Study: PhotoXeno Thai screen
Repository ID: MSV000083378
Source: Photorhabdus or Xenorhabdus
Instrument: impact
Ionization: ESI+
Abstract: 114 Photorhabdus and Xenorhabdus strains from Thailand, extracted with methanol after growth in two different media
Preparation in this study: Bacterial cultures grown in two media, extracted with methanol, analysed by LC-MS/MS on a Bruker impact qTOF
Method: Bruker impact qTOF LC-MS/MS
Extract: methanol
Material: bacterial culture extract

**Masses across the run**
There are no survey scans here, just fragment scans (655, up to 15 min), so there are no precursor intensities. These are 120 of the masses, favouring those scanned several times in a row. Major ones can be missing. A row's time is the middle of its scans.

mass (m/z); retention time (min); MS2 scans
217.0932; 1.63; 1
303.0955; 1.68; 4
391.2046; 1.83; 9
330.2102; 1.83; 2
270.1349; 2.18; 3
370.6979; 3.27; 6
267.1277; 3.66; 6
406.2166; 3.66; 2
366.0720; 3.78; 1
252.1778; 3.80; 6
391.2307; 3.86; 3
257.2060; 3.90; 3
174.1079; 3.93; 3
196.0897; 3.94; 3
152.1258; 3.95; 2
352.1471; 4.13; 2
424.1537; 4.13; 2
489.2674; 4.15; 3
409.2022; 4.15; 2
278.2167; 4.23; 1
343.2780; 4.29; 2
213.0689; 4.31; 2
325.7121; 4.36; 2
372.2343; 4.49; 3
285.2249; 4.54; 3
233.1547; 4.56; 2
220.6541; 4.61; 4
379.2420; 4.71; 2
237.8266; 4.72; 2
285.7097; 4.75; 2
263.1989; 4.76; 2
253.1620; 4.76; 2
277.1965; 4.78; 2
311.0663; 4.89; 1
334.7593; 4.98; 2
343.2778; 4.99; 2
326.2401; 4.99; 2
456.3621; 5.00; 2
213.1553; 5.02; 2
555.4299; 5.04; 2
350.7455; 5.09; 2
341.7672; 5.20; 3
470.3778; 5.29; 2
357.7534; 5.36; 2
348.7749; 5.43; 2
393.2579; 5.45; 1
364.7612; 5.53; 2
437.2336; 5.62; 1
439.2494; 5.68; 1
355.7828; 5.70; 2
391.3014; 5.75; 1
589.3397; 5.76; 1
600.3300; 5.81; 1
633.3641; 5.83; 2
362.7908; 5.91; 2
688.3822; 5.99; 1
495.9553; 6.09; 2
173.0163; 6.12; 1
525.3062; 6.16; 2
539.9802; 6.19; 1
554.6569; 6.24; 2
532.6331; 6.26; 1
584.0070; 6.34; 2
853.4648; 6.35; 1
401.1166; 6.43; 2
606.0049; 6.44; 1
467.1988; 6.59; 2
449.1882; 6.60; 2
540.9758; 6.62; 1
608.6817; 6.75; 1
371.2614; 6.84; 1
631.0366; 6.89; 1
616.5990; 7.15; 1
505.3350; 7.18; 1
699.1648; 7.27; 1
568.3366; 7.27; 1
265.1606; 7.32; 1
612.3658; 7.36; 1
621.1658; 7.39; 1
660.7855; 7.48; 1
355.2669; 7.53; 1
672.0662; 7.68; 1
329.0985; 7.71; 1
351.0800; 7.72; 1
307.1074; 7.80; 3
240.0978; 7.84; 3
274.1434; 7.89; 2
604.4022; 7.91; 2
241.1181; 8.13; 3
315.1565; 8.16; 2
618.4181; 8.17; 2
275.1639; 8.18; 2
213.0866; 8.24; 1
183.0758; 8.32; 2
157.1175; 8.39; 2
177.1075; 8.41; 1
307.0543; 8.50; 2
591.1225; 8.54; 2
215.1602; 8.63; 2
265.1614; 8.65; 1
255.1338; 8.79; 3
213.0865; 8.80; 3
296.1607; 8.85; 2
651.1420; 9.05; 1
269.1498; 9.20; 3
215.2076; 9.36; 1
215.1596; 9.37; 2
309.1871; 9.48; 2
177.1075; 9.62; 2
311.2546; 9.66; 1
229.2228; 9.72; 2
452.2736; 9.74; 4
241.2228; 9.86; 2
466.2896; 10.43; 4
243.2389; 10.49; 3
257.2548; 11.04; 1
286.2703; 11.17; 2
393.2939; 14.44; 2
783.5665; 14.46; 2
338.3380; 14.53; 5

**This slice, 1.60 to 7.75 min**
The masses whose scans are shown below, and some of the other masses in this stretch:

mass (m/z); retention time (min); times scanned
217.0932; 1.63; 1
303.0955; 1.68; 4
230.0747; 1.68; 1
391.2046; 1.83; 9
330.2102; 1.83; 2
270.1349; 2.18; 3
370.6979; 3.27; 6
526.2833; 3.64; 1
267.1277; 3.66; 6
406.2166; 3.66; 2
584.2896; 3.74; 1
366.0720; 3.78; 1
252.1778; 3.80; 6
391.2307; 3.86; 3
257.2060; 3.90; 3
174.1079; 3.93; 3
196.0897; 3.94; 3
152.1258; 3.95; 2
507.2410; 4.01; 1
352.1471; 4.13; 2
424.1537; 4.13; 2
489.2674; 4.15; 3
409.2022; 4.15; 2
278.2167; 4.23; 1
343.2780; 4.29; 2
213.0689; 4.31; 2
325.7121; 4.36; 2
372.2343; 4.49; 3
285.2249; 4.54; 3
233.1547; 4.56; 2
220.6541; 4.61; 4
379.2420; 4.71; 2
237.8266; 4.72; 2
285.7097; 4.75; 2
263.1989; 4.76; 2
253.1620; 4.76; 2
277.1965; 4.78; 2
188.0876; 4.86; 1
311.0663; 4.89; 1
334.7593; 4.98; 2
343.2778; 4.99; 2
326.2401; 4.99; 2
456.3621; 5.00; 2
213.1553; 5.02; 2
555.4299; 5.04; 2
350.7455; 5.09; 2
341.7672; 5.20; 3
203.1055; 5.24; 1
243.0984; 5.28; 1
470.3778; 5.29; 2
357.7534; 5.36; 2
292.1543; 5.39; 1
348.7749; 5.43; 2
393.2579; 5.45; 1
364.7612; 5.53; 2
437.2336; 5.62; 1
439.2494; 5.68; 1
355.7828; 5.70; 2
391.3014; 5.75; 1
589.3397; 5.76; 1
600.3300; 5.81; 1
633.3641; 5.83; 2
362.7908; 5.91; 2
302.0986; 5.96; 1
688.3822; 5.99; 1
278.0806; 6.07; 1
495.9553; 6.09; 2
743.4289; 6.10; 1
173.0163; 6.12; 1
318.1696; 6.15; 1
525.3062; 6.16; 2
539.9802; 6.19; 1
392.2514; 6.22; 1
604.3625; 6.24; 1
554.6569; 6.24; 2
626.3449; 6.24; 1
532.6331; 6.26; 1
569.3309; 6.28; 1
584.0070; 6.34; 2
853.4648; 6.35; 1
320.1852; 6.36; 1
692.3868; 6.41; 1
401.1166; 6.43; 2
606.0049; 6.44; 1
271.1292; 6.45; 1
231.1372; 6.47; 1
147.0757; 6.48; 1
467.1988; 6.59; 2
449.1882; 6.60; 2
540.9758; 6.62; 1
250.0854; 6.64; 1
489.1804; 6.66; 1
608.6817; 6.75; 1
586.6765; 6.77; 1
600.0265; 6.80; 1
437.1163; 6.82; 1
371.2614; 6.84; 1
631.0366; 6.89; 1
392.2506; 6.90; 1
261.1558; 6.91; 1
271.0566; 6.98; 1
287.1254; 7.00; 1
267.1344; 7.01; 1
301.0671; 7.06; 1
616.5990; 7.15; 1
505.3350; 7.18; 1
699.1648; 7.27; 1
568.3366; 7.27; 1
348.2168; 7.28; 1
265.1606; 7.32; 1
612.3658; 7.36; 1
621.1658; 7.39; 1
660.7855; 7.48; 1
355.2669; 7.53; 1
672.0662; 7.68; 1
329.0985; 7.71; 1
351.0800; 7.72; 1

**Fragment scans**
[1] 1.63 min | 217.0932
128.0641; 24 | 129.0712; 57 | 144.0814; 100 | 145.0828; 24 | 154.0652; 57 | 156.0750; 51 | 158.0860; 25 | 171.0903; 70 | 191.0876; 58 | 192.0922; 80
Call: Not annotated.

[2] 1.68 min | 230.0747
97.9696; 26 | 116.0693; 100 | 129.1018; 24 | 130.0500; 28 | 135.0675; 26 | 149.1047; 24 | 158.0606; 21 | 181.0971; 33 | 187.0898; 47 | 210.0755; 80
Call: Low-mass fragments fit 116.0693 C5H10NO2+.

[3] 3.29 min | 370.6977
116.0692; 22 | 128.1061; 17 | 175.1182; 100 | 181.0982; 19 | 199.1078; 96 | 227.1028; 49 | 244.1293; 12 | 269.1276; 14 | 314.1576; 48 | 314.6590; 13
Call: Low-mass fragments fit 116.0692 C5H10NO2+.

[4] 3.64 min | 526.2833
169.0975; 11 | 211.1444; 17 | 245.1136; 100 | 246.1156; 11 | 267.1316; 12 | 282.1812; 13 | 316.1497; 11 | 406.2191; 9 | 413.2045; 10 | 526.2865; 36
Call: Ion C24H40N5O8+, likely [M+H]+ of C24H39N5O8; structure open. Confidence 0.92.
Annotated peaks:
- 526.2865 C24H40N5O8+ precursor
- 267.1316 C13H19N2O4+
- 169.0975 C8H13N2O2+

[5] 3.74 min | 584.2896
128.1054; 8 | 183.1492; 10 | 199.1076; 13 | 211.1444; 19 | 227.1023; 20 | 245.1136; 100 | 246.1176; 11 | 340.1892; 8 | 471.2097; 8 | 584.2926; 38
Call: Ion C26H42N5O10+, likely [M+H]+ of C26H41N5O10; structure open. Confidence 0.97.
Annotated peaks:
- 584.2926 C26H42N5O10+ precursor
- 340.1892 C21H26NO3+
- 227.1023 C10H15N2O4+
- 199.1076 C9H15N2O3+
- 183.1492 C10H19N2O+
- 128.1054 C7H14NO+
Possible structures for C26H41N5O10 [M+H]+ (probability):
- 0.10 CCC(C)C(N)C(=O)N1CCCC1C(=O)NC(CCC(=O)O)C(=O)N1CCCC1C(=O)NC(CCC(=O)O)C(=O)O (in silico)
- 0.04 CC(C)CC(N)C(=O)N1CCCC1C(=O)NC(CCC(=O)O)C(=O)N1CCCC1C(=O)NC(CCC(=O)O)C(=O)O (in silico)
- 0.86 other

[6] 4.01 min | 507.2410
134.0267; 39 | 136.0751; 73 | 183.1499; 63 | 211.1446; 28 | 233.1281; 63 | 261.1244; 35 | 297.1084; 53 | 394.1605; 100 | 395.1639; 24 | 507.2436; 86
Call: Ion C24H35N4O8+, likely [M+H]+ of C24H34N4O8; structure open. Confidence 0.95.
Annotated peaks:
- 507.2436 C24H35N4O8+ precursor
- 233.1281 C13H17N2O2+
- 183.1499 C10H19N2O+
- 136.0751 C8H10NO+
Possible structures for C24H34N4O8 [M+H]+ (probability):
- 0.08 CC(C)CC(N)C(=O)N1CCCC1C(=O)NC(Cc1ccc(O)cc1)C(=O)NC(CC(=O)O)C(=O)O (in silico)
- 0.05 CCC(C)C(N)C(=O)N1CCCC1C(=O)NC(Cc1ccc(O)cc1)C(=O)NC(CC(=O)O)C(=O)O (in silico)
- 0.87 other

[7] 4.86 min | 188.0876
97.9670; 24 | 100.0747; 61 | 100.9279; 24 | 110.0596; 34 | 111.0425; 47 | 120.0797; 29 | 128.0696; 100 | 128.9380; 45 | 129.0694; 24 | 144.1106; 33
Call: Unknown.

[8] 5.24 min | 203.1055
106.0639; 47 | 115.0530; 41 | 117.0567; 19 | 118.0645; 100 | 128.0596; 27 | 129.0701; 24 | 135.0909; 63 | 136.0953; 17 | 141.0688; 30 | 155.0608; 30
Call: Tentative composition C13H15O2+. Much of the strong signal is not assigned to this ion.

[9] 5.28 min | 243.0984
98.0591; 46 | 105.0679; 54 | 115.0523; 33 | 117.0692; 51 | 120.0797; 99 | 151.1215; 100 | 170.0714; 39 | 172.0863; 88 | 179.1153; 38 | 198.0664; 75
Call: Tentative formulas, best first: C10H16ClN4O+, score 0.19.

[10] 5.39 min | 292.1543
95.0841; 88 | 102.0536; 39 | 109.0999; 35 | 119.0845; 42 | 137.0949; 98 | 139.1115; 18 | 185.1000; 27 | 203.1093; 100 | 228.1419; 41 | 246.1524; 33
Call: Ion C13H26NO4S+, likely [M+H]+ of C13H25NO4S; structure open. Confidence 0.98. Class: Carboxylic acids and derivatives.
Annotated peaks:
- 246.1524 C12H24NO2S+ loss of CH2O2
- 228.1419 C12H22NOS+ loss of CH2O2 + H2O
- 203.1093 C10H19O2S+ loss of C3H7NO2
- 185.1000 C10H17OS+
- 139.1115 C9H15O+
- 137.0949 C9H13O+
- 119.0845 C9H11+
- 109.0999 C8H13+
- 102.0536 C4H8NO2+
- 95.0841 C7H11+
Possible structures for C13H25NO4S [M+H]+ (probability):
- 0.18 NC(CCSCCCCCCCCC(=O)O)C(=O)O (in silico)
- 0.82 other

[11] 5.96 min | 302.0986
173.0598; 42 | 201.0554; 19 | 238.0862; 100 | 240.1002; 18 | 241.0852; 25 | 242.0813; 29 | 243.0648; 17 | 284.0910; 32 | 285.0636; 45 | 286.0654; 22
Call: C16H16NO5+ fits the precursor's mass; [M+H]+ of C16H15NO5. Structure not assigned.
Annotated peaks:
- 284.0910 C16H14NO4+ loss of H2O
- 243.0648 C14H11O4+ loss of C2H5NO
- 242.0813 C14H12NO3+ loss of C2H4O2
- 241.0852 C15H13O3+ loss of CH3NO2
- 240.1002 C15H14NO2+ loss of CH2O3
- 238.0862 C15H12NO2+ loss of CH2O2 + H2O
- 173.0598 C11H9O2+

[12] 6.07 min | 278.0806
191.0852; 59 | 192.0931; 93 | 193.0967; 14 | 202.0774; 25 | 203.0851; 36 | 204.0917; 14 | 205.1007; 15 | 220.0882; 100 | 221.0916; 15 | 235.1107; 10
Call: Reads as calcium adduct ion (CaC13H18O4+). Confidence 0.57.

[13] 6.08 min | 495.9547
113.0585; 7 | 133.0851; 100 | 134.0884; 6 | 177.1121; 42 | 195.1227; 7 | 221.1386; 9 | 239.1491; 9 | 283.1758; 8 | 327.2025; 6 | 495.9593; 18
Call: Not annotated.

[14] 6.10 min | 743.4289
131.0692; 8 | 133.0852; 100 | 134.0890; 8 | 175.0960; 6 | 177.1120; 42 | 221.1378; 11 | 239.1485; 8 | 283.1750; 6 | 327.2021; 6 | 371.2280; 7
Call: Tentative formulas, best first: C42H63O11+, score 0.17.

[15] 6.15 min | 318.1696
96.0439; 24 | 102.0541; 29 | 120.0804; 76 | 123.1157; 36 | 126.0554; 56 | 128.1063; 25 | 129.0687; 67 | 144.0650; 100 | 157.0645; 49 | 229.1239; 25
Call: Tentative formulas, best first: C18H24NO4+, score 0.54; C15H28NO4S+, score 0.44. If C18H24NO4+: fragment formulas: 157.0645 C11H9O+, 144.0650 C6H10NO3+, 129.0687 C10H9+, 128.1063 C7H14NO+, 126.0554 C6H8NO2+, 123.1157 C9H15+, 120.0804 C8H10N+, 102.0541 C4H8NO2+, 96.0439 C5H6NO+.

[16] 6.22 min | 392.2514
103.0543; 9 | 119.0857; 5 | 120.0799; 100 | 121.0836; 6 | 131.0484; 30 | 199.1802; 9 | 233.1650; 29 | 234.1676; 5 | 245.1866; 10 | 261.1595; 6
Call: Tentative composition C21H34N3O4+. Confidence 0.51.
Annotated peaks:
- 233.1650 C14H21N2O+
- 199.1802 C11H23N2O+
- 131.0484 C9H7O+
- 120.0799 C8H10N+
- 119.0857 C9H11+
- 103.0543 C8H7+
Possible structures for C21H33N3O4 [M+H]+ (probability):
- 0.19 Phe-Leu-Leu, CC(C)CC(NC(=O)C(CC(C)C)NC(=O)C(N)Cc1ccccc1)C(=O)O
- 0.07 Phe-Leu-Ile, CCC(C)C(NC(=O)C(CC(C)C)NC(=O)C(N)Cc1ccccc1)C(=O)O
- 0.06 Phe-Ile-Ile, CCC(C)C(NC(=O)C(NC(=O)C(N)Cc1ccccc1)C(C)CC)C(=O)O
- 0.03 Phe-Ile-Leu, CCC(C)C(NC(=O)C(N)Cc1ccccc1)C(=O)NC(CC(C)C)C(=O)O
- 0.03 Ile-Phe-Leu, CCC(C)C(N)C(=O)NC(Cc1ccccc1)C(=O)NC(CC(C)C)C(=O)O
- 0.62 other

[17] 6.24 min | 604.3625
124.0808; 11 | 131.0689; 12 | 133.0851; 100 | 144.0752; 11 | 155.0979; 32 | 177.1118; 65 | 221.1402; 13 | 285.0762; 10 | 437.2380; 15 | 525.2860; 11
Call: Tentative composition C30H54NO11+. A better scan would help confirm this. Confidence 0.80.
Annotated peaks:
- 437.2380 C20H37O10+
- 285.0762 C16H13O5+

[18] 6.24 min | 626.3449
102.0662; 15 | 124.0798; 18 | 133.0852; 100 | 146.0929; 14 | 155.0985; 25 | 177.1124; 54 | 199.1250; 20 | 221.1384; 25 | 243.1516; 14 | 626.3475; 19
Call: Tentative composition C30H53NNaO11+. This ion alone may not settle the call. Confidence 0.80.
Annotated peaks:
- 626.3475 C30H53NNaO11+ precursor
- 146.0929 C8H13NNa+

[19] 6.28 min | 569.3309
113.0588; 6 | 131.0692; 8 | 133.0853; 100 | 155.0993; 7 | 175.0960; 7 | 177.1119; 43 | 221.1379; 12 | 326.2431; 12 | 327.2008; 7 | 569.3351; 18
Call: Tentative formulas, best first: C29H50N2O7P+, score 0.11.

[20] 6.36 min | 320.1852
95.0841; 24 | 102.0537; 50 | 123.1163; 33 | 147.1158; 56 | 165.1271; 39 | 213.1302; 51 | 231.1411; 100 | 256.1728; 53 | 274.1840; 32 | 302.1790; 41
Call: Ion C15H30NO4S+, likely [M+H]+ of C15H29NO4S; structure open. Confidence 0.81.
Annotated peaks:
- 302.1790 C15H28NO3S+ loss of H2O
- 274.1840 C14H28NO2S+ loss of CH2O2
- 256.1728 C14H26NOS+ loss of CH2O2 + H2O
- 231.1411 C12H23O2S+ loss of C3H7NO2
- 213.1302 C12H21OS+
- 165.1271 C11H17O+
- 147.1158 C11H15+
- 123.1163 C9H15+
- 102.0537 C4H8NO2+
- 95.0841 C7H11+
Possible structures for C15H29NO4S [M+H]+ (probability):
- 0.11 NC(CCSCCCCCCCCCCC(=O)O)C(=O)O (in silico)
- 0.04 NC(CSCCCCCCCCCCCC(=O)O)C(=O)O (in silico)
- 0.85 other

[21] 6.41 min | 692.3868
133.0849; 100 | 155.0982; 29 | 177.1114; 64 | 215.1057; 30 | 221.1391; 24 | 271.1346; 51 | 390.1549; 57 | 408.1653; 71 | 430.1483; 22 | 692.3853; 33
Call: Tentative composition C33H58NO14+. A better scan would help confirm this. Confidence 0.74.
Annotated peaks:
- 692.3853 C33H58NO14+ precursor
- 430.1483 C15H28NO13+
- 408.1653 C13H30NO13+
- 390.1549 C13H28NO12+
- 215.1057 C14H15O2+

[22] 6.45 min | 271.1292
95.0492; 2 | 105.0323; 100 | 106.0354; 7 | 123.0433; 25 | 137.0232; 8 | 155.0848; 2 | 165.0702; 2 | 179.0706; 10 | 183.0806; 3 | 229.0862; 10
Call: Tentative composition C15H20NaO3+. Confidence 0.51.
Annotated peaks:
- 179.0706 C10H11O3+ loss of C5H9Na
- 137.0232 C7H5O3+
- 123.0433 C7H7O2+

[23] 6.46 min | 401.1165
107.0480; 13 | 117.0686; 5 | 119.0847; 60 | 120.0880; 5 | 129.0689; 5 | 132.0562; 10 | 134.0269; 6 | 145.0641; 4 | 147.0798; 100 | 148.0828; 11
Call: Tentative formulas, best first: C16H21N2O10+, score 0.17; C20H21N2O5S+, score 0.08.

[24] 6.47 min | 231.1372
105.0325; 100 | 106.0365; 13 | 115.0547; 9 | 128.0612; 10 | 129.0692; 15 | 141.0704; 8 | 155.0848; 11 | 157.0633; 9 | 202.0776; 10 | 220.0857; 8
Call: Ion C15H19O2+, likely [M+H]+ of C15H18O2; structure open. Confidence 0.81.
Annotated peaks:
- 157.0633 C11H9O+ loss of C4H10O
- 155.0848 C12H11+ loss of C3H8O2
- 141.0704 C11H9+ loss of C4H10O2
- 129.0692 C10H9+
- 115.0547 C9H7+
- 105.0325 C7H5O+

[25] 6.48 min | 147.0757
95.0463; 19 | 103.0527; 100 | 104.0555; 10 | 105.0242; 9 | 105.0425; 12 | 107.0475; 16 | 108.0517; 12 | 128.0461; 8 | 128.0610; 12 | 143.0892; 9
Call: Tentative composition C5H11N2O3+. A better scan would help confirm this. Much of the strong signal is not assigned to this ion.

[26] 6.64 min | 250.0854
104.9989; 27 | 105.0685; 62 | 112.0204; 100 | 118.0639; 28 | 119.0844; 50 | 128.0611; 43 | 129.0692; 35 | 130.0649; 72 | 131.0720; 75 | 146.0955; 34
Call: Tentative composition C13H16NO2S+. A better scan would help confirm this. Confidence 0.72.
Annotated peaks:
- 146.0955 C10H12N+
- 130.0649 C9H8N+
- 129.0692 C10H9+
- 119.0844 C9H11+
- 118.0639 C8H8N+
- 112.0204 C5H6NS+
- 105.0685 C8H9+
- 104.9989 C3H5O2S+

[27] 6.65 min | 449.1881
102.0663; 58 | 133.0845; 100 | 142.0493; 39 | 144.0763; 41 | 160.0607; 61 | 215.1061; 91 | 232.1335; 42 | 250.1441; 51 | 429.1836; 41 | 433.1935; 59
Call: Tentatively CC(=O)NC1CC(=O)OC1C(O)C(=O)NC(CC(C)C)C1Cc2cccc(O)c2C(=O)O1 or a related isomer (C22H28N2O8, [M+H]+). A better scan would help confirm this. Confidence 0.51.
Annotated peaks:
- 250.1441 C14H20NO3+
- 232.1335 C14H18NO2+
- 215.1061 C14H15O2+
- 160.0607 C6H10NO4+
- 142.0493 C6H8NO3+
Possible structures for C22H28N2O8 [M+H]+ (probability):
- 0.34 CC(=O)NC1CC(=O)OC1C(O)C(=O)NC(CC(C)C)C1Cc2cccc(O)c2C(=O)O1
- 0.66 other

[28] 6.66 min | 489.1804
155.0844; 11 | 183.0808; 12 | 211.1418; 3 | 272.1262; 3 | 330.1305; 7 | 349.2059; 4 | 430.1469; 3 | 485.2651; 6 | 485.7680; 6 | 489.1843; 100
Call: Ion C22H30N2NaO9+, likely [M+Na]+ of C22H30N2O9; structure open. This ion alone may not settle the call. Confidence 0.88.
Annotated peaks:
- 489.1843 C22H30N2NaO9+ precursor
- 183.0808 C13H11O+
- 155.0844 C12H11+

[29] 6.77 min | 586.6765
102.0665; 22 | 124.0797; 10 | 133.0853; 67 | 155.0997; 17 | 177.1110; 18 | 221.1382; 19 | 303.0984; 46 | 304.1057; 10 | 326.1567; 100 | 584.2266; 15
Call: Unassigned.

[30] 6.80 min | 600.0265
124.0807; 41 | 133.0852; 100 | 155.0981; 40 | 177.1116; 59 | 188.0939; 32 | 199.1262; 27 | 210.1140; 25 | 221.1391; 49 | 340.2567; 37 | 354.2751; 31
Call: Unassigned.

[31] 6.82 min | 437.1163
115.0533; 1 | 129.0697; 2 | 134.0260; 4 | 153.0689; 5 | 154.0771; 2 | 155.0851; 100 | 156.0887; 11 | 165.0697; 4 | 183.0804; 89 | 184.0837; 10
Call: Tentative formulas, best first: C19H21N2O10+, score 0.21.

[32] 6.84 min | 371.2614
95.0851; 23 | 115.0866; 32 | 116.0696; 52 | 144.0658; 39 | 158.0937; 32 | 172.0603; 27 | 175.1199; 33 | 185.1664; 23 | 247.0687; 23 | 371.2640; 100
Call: Ion C18H35N4O4+, likely [M+H]+ of C18H34N4O4; structure open. Confidence 0.86. Class: Carboxylic acids and derivatives. A better scan would help confirm this.
Annotated peaks:
- 371.2640 C18H35N4O4+ precursor
- 172.0603 C7H10NO4+
- 144.0658 C6H10NO3+
- 116.0696 C5H10NO2+
- 115.0866 C5H11N2O+
- 95.0851 C7H11+

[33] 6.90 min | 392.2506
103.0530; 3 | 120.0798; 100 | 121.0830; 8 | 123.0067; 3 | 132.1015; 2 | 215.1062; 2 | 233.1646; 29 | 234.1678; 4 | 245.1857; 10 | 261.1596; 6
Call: Tentatively Phe-Leu-Leu, CC(C)CC(NC(=O)C(CC(C)C)NC(=O)C(N)Cc1ccccc1)C(=O)O or a related isomer (C21H33N3O4, [M+H]+). Confidence 0.53. Class: Polypeptides.
Annotated peaks:
- 233.1646 C14H21N2O+
- 120.0798 C8H10N+
Possible structures for C21H33N3O4 [M+H]+ (probability):
- 0.34 Phe-Leu-Leu, CC(C)CC(NC(=O)C(CC(C)C)NC(=O)C(N)Cc1ccccc1)C(=O)O
- 0.14 Phe-Leu-Ile, CCC(C)C(NC(=O)C(CC(C)C)NC(=O)C(N)Cc1ccccc1)C(=O)O
- 0.08 Phe-Ile-Leu, CCC(C)C(NC(=O)C(N)Cc1ccccc1)C(=O)NC(CC(C)C)C(=O)O
- 0.05 Phe-Ile-Ile, CCC(C)C(NC(=O)C(NC(=O)C(N)Cc1ccccc1)C(C)CC)C(=O)O
- 0.39 other

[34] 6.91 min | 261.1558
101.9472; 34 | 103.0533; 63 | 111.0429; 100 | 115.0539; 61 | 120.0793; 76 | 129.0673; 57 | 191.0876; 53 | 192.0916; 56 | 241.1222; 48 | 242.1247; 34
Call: Tentative formulas, best first: C15H21N2O2+, score 0.10.

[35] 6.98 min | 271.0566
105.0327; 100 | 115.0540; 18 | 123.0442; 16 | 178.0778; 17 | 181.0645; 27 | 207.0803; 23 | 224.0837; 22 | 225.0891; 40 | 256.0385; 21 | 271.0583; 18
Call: Ion formula C15H11O5+; adduct and structure open. A better scan would help confirm this. Confidence 0.91.
Annotated peaks:
- 271.0583 C15H11O5+ precursor
- 181.0645 C13H9O+ loss of C2H2O4
- 123.0442 C7H7O2+
- 115.0540 C9H7+
- 105.0327 C7H5O+

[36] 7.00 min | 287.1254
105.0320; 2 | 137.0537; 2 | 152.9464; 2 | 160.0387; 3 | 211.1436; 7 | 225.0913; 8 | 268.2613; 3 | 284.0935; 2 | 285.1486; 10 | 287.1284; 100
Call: Unknown.

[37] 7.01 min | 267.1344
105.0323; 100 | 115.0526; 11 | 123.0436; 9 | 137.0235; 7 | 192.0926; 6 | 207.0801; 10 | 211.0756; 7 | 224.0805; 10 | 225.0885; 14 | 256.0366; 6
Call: Tentative composition C16H20NaO2+. This ion alone may not settle the call. Confidence 0.64.
Annotated peaks:
- 225.0885 C13H14NaO2+ loss of C3H6
- 123.0436 C7H7O2+

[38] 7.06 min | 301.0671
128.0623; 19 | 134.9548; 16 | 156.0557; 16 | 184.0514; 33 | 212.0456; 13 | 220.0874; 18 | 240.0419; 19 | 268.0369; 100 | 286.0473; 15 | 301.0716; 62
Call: Tentative composition C16H13O6+. Confidence 0.82.

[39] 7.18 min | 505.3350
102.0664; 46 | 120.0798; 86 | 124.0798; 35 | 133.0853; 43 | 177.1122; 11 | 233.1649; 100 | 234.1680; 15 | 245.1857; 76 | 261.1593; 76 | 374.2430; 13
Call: Tentatively CC(C)CC(N)C(=O)NC(CC(C)C)C(=O)NC(Cc1ccccc1)C(=O)NC(CC(C)C)C(=O)O or a related isomer (C27H44N4O5, [M+H]+). Confidence 0.51.
Annotated peaks:
- 233.1649 C14H21N2O+
- 120.0798 C8H10N+
- 102.0664 C3H8N3O+

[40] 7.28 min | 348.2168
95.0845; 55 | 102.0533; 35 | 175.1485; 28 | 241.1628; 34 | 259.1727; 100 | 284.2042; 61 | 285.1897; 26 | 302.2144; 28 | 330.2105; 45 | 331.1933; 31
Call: Ion C17H34NO4S+, likely [M+H]+ of C17H33NO4S; structure open. Confidence 0.93. Class: Carboxylic acids and derivatives.
Annotated peaks:
- 331.1933 C17H31O4S+ loss of NH3
- 330.2105 C17H32NO3S+ loss of H2O
- 302.2144 C16H32NO2S+ loss of CH2O2
- 285.1897 C16H29O2S+ loss of CH5NO2
- 284.2042 C16H30NOS+ loss of CH2O2 + H2O
- 259.1727 C14H27O2S+ loss of C3H7NO2
- 241.1628 C14H25OS+
- 102.0533 C4H8NO2+
- 95.0845 C7H11+
Possible structures for C17H33NO4S [M+H]+ (probability):
- 0.20 NC(CCSCCCCCCCCCCCCC(=O)O)C(=O)O (in silico)
- 0.80 other

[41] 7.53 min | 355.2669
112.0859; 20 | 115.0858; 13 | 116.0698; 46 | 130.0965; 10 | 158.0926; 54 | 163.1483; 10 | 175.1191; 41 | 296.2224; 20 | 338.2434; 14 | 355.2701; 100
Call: Ion C18H35N4O3+, likely [M+H]+ of C18H34N4O3; structure open. Confidence 0.98. Class: Carboxylic acids and derivatives.
Annotated peaks:
- 355.2701 C18H35N4O3+ precursor
- 338.2434 C18H32N3O3+ loss of NH3
- 296.2224 C17H30NO3+ loss of CH5N3
- 175.1191 C6H15N4O2+
- 163.1483 C12H19+
- 158.0926 C6H12N3O2+
- 130.0965 C5H12N3O+
- 116.0698 C5H10NO2+
- 115.0858 C5H11N2O+
- 112.0859 C5H10N3+

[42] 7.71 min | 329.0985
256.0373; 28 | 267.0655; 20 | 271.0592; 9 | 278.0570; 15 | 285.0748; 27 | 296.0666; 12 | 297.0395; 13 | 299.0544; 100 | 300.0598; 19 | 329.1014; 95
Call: Level 3: related to the [M+H-H2O]+ ion of Kanakugiol, COc1c(O)c(C(=O)C=Cc2ccccc2)c(OC)c(OC)c1OC, with +O -CH2 (+1.9793 Da). Ion formula C18H17O6+. The link is tentative.
Annotated peaks:
- 329.1014 C18H17O6+ precursor
- 299.0544 C16H11O6+ loss of C2H6
- 285.0748 C16H13O5+ loss of C2H4O
- 271.0592 C15H11O5+ loss of C3H6O
- 267.0655 C16H11O4+ loss of C2H6O2

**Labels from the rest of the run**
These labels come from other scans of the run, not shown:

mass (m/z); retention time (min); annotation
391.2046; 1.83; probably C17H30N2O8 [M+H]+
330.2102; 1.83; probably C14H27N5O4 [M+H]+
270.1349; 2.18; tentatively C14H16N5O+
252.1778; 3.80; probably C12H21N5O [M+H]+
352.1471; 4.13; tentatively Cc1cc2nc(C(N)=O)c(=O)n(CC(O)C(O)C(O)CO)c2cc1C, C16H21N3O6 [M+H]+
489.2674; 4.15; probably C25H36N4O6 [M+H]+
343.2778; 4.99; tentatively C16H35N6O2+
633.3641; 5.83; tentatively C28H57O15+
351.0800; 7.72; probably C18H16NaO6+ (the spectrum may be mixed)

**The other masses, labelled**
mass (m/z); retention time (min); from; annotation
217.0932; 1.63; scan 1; no label
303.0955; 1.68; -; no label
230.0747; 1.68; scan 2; no label
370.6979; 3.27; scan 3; no label
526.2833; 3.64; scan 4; probably C24H39N5O8 [M+H]+
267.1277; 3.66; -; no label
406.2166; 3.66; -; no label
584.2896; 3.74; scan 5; probably C26H41N5O10 [M+H]+
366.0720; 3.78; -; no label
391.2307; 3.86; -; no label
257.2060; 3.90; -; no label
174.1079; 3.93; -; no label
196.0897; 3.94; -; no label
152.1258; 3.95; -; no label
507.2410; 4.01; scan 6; probably C24H34N4O8 [M+H]+
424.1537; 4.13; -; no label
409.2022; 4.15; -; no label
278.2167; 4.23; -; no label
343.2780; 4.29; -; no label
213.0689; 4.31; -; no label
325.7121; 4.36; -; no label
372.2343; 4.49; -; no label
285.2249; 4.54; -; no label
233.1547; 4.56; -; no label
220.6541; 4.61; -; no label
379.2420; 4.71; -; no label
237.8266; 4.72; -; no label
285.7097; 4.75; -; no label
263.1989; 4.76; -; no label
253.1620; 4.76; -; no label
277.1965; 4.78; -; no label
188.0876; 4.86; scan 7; no label
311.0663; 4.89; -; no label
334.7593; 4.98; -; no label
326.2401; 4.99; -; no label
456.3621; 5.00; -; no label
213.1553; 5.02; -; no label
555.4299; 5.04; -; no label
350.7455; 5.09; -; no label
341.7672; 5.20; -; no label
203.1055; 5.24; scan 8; tentatively C13H15O2+ (the spectrum may be mixed)
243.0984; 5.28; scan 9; no label
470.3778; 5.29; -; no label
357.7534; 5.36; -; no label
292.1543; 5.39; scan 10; probably C13H25NO4S [M+H]+
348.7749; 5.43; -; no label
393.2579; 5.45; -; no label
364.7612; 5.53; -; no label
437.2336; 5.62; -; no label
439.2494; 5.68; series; probably a PEG-type polymer or detergent, one of a series with steps of C2H4O
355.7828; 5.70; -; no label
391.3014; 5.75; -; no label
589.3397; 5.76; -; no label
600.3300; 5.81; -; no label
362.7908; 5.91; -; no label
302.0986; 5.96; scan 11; probably C16H15NO5 [M+H]+
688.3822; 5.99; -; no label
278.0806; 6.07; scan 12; probably a calcium adduct ion
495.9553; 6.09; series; probably a PEG-type polymer or detergent, one of a series with steps of C2H4O
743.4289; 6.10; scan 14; no label
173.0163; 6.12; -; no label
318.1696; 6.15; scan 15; no label
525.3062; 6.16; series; probably a PEG-type polymer or detergent, one of a series with steps of C2H4O
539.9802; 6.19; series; probably a PEG-type polymer or detergent, one of a series with steps of C2H4O
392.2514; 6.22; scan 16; tentatively C21H34N3O4+
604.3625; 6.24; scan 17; tentatively C30H54NO11+
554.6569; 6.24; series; probably a PEG-type polymer or detergent, one of a series with steps of C2H4O
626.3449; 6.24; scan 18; tentatively C30H53NNaO11+, in a PEG-type series, so probably a contaminant
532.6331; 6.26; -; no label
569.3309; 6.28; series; probably a PEG-type polymer or detergent, one of a series with steps of C2H4O
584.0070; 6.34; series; probably a PEG-type polymer or detergent, one of a series with steps of C2H4O
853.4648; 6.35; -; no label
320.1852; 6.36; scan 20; probably C15H29NO4S [M+H]+
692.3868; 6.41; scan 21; tentatively C33H58NO14+, in a PEG-type series, so probably a contaminant
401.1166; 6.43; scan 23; no label
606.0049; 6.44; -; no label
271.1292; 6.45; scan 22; tentatively C15H20NaO3+
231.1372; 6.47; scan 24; probably C15H18O2 [M+H]+
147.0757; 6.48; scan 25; tentatively C5H11N2O3+ (the spectrum may be mixed)
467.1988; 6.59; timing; probably [M+H]+ of the molecule that gives 489.1804 (C22H30N2O9)
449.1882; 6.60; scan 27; tentatively CC(=O)NC1CC(=O)OC1C(O)C(=O)NC(CC(C)C)C1Cc2cccc(O)c2C(=O)O1 or an isomer, C22H28N2O8 [M+H]+
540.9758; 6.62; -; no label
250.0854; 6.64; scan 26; tentatively C13H16NO2S+
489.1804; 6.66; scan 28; probably C22H30N2O9 [M+Na]+
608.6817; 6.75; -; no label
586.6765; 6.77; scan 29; no label
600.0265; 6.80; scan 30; no label
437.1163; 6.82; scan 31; no label
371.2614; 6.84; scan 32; probably C18H34N4O4 [M+H]+
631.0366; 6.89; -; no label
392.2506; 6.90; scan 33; tentatively Phe-Leu-Leu or an isomer, C21H33N3O4 [M+H]+
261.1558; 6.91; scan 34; no label
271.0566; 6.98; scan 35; probably C15H11O5+
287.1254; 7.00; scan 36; no label
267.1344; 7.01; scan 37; tentatively C16H20NaO2+
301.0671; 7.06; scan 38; tentatively C16H13O6+
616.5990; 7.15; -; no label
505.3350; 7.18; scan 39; tentatively CC(C)CC(N)C(=O)NC(CC(C)C)C(=O)NC(Cc1ccccc1)C(=O)NC(CC(C)C)C(=O)O or an isomer, C27H44N4O5 [M+H]+
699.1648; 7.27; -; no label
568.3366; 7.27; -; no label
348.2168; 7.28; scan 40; probably C17H33NO4S [M+H]+
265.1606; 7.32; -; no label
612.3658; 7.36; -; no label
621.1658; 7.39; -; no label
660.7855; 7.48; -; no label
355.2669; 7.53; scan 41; probably C18H34N4O3 [M+H]+
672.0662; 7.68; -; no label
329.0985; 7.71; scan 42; C18H17O6+

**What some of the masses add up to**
- At 6.66 min, 2 masses probably come from one molecule, C22H30N2O9: 489.1804 [M+Na]+ and 467.1988 [M+H]+.